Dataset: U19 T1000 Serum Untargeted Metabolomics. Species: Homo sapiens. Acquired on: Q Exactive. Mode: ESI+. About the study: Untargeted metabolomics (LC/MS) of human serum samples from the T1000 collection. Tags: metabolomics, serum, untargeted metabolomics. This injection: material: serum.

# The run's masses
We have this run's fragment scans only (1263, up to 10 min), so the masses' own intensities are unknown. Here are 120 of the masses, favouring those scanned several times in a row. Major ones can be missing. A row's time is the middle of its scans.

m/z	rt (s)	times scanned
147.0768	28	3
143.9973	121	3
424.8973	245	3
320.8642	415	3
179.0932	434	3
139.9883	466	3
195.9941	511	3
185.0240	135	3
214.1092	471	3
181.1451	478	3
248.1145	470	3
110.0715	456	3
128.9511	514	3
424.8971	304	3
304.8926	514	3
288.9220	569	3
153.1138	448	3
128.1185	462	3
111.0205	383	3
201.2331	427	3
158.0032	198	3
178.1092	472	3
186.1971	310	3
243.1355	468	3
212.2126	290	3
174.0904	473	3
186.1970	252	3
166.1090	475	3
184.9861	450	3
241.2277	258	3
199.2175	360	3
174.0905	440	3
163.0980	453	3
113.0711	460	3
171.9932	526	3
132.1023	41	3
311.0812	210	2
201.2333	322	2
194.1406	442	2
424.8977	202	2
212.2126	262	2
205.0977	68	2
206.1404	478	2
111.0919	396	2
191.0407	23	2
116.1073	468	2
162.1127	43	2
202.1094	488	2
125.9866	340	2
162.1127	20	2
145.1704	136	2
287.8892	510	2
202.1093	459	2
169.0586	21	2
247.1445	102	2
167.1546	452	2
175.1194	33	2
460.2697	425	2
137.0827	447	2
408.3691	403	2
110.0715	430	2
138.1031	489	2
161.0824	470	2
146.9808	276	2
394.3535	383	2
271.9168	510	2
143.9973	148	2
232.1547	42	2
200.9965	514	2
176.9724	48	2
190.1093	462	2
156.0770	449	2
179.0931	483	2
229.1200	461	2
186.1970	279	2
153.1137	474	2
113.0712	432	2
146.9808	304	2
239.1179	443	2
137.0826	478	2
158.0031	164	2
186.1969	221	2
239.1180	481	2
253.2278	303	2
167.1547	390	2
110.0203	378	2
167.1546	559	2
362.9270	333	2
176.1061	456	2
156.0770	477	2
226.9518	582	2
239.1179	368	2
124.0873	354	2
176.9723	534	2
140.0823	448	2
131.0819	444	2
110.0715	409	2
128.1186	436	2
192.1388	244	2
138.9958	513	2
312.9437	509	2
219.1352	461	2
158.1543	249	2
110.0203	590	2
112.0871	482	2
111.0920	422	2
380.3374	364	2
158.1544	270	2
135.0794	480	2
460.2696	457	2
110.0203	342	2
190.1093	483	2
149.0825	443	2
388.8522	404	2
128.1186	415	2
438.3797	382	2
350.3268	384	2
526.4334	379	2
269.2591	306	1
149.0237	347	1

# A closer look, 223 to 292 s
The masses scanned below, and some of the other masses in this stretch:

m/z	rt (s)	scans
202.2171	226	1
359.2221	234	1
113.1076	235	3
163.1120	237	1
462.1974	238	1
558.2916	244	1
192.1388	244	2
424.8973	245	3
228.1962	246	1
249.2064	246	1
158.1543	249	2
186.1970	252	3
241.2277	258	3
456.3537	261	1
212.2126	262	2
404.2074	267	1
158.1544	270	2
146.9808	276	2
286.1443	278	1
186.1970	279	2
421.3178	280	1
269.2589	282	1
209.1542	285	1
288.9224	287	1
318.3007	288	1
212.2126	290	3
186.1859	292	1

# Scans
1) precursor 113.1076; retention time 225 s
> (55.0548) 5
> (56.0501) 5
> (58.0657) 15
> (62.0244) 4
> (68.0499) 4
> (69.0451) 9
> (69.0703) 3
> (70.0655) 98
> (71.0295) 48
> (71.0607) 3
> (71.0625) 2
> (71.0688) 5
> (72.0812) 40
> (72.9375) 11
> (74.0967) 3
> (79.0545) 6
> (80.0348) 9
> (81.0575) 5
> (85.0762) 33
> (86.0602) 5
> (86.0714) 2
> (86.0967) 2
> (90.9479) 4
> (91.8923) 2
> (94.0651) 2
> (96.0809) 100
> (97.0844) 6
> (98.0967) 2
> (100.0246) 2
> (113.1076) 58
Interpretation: Ion formula C6H13N2+; adduct and structure open.
Peak assignments: 113.1076: precursor; 96.0809: C6H10N+ loss of NH3; 85.0762: C4H9N2+ loss of C2H4; 72.0812: C4H10N+ loss of C2H3N; 70.0655: C4H8N+ loss of C2H5N; 69.0451: C3H5N2+ loss of C3H8; 58.0657: C3H8N+ loss of C3H5N; 56.0501: C3H6N+ loss of C3H7N; 55.0548: C4H7+ loss of C2H6N2

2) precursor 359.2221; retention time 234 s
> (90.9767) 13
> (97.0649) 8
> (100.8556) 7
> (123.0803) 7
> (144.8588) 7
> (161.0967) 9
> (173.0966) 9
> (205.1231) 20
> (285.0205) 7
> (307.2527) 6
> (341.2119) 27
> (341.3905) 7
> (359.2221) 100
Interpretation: Ion formula C22H31O4+; adduct and structure open.
Peak assignments: 359.2221: precursor; 341.2119: C22H29O3+ loss of H2O; 205.1231: C13H17O2+; 173.0966: C12H13O+; 161.0967: C11H13O+; 123.0803: C8H11O+; 97.0649: C6H9O+
Structure candidates for C22H30O4 [M+H]+, most likely first: CC12CCC(=O)C=C1CCC1C2=CCC2(C)C1CCC2(O)CCC(=O)O (0.08); CC12CCC(=O)C=C1CCC1C2C=CC2(C)C1CCC2(O)CCC(=O)O (0.07); Canrenoic acid, CC12CCC(=O)C=C1C=CC1C2CCC2(C)C1CCC2(O)CCC(=O)O (0.06); other (0.79)

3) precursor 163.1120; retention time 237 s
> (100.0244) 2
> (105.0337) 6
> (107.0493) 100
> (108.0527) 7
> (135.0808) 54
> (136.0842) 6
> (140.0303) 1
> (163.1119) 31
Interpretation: Ion formula C11H15O+; adduct and structure open.
Peak assignments: 163.1119: precursor; 135.0808: C9H11O+ loss of C2H4; 107.0493: C7H7O+ loss of C4H8; 105.0337: C7H5O+ loss of C4H10
Structure candidates for C11H16O2 [M+H-H2O]+, most likely first: 1-(4-ethoxyphenyl)propan-1-ol, CCOc1ccc(C(O)CC)cc1 (0.18); other (0.82)

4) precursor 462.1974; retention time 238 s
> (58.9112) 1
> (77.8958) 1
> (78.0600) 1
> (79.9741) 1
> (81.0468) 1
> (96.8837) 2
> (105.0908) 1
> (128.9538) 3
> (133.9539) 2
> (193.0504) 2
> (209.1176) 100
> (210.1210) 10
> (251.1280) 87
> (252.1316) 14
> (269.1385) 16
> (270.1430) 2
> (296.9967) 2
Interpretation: Ion C20H32NO11+, likely [M+NH4]+ of C20H28O11; structure open.
Peak assignments: 269.1385: C14H21O5+; 251.1280: C14H19O4+; 209.1176: C12H17O3+

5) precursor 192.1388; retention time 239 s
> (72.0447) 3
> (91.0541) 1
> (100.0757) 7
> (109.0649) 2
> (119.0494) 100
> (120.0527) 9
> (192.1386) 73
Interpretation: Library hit: DEET; C12H17NO; [M+H]+; CCN(CC)C(=O)c1cccc(C)c1.
Peak assignments: 192.1386: precursor; 119.0494: C8H7O+ from *C(=O)c1cccc(C)c1; 109.0649: C7H9O+ loss of C5H9N; 100.0757: C5H10NO+ from *C(=O)N(CC)CC; 91.0541: C7H7+ from *c1cccc(C)c1; 72.0447: C3H6NO+

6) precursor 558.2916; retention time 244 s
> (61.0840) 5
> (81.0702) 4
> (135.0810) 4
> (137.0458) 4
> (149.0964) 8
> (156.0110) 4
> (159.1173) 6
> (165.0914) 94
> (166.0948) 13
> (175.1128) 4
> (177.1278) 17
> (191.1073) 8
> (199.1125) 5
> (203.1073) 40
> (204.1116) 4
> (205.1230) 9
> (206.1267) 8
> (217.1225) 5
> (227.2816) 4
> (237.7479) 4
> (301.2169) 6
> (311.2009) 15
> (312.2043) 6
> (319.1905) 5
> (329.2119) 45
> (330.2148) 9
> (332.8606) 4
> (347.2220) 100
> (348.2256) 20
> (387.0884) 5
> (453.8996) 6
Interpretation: Ion C27H44NO11+, likely [M+NH4]+ of C27H40O11; structure open.
Peak assignments: 347.2220: C21H31O4+; 329.2119: C21H29O3+; 319.1905: C19H27O4+; 301.2169: C20H29O2+; 217.1225: C14H17O2+; 205.1230: C13H17O2+; 203.1073: C13H15O2+; 199.1125: C14H15O+; 191.1073: C12H15O2+; 177.1278: C12H17O+; 175.1128: C12H15O+; 165.0914: C10H13O2+; 159.1173: C12H15+; 149.0964: C10H13O+; 135.0810: C9H11O+; 81.0702: C6H9+

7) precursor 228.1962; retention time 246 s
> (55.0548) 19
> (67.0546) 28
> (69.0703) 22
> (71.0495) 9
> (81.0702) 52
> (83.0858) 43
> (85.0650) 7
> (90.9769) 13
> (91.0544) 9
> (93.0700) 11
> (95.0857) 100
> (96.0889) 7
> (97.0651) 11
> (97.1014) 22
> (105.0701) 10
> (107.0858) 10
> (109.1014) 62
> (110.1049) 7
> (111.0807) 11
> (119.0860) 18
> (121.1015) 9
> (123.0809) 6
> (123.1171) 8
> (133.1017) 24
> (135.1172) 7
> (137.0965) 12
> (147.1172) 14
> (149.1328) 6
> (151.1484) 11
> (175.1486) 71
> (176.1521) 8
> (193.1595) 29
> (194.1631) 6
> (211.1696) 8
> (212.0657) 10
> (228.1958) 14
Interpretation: Ion formula C13H26NO2+; adduct and structure open. Likely class: Fatty Acyls.
Peak assignments: 228.1958: precursor; 211.1696: C13H23O2+ loss of NH3; 193.1595: C13H21O+ loss of H2O + NH3; 175.1486: C13H19+ loss of 2 H2O + NH3; 151.1484: C11H19+ loss of C2H7NO2; 149.1328: C11H17+; 147.1172: C11H15+; 135.1172: C10H15+; 133.1017: C10H13+; 123.1171: C9H15+; 123.0809: C8H11O+; 121.1015: C9H13+; 119.0860: C9H11+; 111.0807: C7H11O+; 109.1014: C8H13+; 107.0858: C8H11+; 105.0701: C8H9+; 97.1014: C7H13+; 97.0651: C6H9O+; 95.0857: C7H11+; 93.0700: C7H9+; 91.0544: C7H7+; 85.0650: C5H9O+; 83.0858: C6H11+; 81.0702: C6H9+; 71.0495: C4H7O+; 69.0703: C5H9+; 67.0546: C5H7+; 55.0548: C4H7+

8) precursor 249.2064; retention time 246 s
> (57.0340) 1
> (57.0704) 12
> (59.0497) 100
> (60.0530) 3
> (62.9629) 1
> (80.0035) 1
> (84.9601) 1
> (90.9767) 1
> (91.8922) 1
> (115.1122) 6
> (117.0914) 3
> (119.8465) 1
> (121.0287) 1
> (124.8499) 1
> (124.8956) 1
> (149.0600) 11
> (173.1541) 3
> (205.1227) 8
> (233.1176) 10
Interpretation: Ion C13H29O4+, likely [M+H]+ of C13H28O4; structure open.
Peak assignments: 115.1122: C7H15O+; 59.0497: C3H7O+; 57.0704: C4H9+
Structure candidates for C13H28O4 [M+H]+, most likely first: Tri(propylene glycol) butyl ether, CCCCOCC(C)OCC(C)OCC(C)O (0.08); 2-[2-(2-butoxypropoxy)propoxy]propan-1-ol, CCCCOC(C)COC(C)COC(C)CO (0.04); 3-[3-(3-butoxypropoxy)propoxy]propan-1-ol, CCCCOCCCOCCCOCCCO (0.04); other (0.84)

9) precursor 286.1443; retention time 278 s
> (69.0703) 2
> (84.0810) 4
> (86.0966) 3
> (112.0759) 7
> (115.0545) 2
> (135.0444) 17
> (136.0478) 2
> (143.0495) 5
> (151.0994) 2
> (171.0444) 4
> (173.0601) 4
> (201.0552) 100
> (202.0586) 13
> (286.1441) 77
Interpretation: C17H19NO3, seen as [M+H]+. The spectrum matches Piperine, O=C(C=CC=Cc1ccc2c(c1)OCO2)N1CCCCC1 (MSI level 2).
Peak assignments: 286.1441: precursor; 201.0552: C12H9O3+ from *C(=O)C=CC=Cc1ccc2c(c1)OCO2; 173.0601: C11H9O2+ from *C=CC=Cc1ccc2c(c1)OCO2; 171.0444: C11H7O2+; 143.0495: C10H7O+; 135.0444: C8H7O2+; 115.0545: C9H7+; 112.0759: C6H10NO+ from *C(=O)N1CCCCC1; 86.0966: C5H12N+ from *N1CCCCC1; 84.0810: C5H10N+ tetrahydropyridinium (piperidine type)

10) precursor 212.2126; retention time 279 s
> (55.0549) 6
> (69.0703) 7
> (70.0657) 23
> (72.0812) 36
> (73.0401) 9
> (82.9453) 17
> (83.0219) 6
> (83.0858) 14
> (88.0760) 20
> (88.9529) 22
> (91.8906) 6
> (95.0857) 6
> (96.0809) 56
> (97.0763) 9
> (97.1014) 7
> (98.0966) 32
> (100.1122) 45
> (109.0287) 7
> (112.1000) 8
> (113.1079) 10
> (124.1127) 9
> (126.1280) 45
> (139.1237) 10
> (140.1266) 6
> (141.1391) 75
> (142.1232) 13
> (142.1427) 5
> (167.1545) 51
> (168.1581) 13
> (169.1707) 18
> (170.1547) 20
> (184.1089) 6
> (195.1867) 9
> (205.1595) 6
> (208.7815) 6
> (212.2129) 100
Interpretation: Ion C12H26N3+, likely [M+H]+ of C12H25N3; structure open.
Peak assignments: 212.2129: precursor; 195.1867: C12H23N2+ loss of NH3; 169.1707: C10H21N2+ loss of C2H5N; 167.1545: C10H19N2+ loss of C2H7N; 141.1391: C8H17N2+ loss of C4H9N; 139.1237: C8H15N2+ loss of C4H11N; 126.1280: C8H16N+ loss of C4H10N2; 124.1127: C8H14N+ loss of C4H12N2; 113.1079: C6H13N2+ loss of C6H13N; 100.1122: C6H14N+; 98.0966: C6H12N+; 97.1014: C7H13+; 97.0763: C5H9N2+; 96.0809: C6H10N+; 95.0857: C7H11+; 83.0858: C6H11+; 72.0812: C4H10N+; 70.0657: C4H8N+; 69.0703: C5H9+; 55.0549: C4H7+

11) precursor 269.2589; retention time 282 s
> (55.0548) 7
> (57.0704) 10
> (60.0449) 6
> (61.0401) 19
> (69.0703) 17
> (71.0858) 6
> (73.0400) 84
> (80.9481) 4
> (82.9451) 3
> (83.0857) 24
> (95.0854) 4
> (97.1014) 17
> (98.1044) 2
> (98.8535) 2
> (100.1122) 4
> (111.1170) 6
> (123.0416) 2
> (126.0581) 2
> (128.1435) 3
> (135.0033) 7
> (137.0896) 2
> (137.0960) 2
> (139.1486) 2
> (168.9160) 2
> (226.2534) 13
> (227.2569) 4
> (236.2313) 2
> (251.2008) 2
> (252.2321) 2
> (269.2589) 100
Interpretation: Ion C16H33N2O+, likely [M+H]+ of C16H32N2O; structure open.
Peak assignments: 269.2589: precursor; 226.2534: C15H32N+ loss of HNCO; 111.1170: C8H15+; 100.1122: C6H14N+; 97.1014: C7H13+; 95.0854: C7H11+; 83.0857: C6H11+; 73.0400: C2H5N2O+; 71.0858: C5H11+; 69.0703: C5H9+; 60.0449: C2H6NO+; 57.0704: C4H9+; 55.0548: C4H7+

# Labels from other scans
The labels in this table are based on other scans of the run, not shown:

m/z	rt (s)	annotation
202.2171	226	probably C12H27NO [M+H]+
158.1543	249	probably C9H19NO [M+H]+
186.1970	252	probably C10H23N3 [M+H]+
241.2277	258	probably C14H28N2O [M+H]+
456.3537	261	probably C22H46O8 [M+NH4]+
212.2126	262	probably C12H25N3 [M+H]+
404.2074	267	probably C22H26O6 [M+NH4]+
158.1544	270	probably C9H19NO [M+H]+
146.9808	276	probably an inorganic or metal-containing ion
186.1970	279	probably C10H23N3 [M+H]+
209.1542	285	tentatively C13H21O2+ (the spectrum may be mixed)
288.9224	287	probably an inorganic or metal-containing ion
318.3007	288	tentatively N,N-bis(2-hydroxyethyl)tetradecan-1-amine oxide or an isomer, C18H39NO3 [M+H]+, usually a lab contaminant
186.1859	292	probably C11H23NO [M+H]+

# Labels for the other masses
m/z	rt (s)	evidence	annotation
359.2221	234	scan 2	C22H31O4+
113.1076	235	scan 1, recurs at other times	C6H13N2+ (perhaps background, or a peak's tail)
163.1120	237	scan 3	C11H15O+
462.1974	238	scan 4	probably C20H28O11 [M+NH4]+
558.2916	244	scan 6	probably C27H40O11 [M+NH4]+
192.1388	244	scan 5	putatively DEET, C12H17NO [M+H]+
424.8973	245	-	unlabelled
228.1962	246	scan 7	C13H26NO2+
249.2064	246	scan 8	probably C13H28O4 [M+H]+
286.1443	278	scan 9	putatively Piperine, C17H19NO3 [M+H]+
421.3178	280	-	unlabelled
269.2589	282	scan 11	probably C16H32N2O [M+H]+
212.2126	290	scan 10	probably C12H25N3 [M+H]+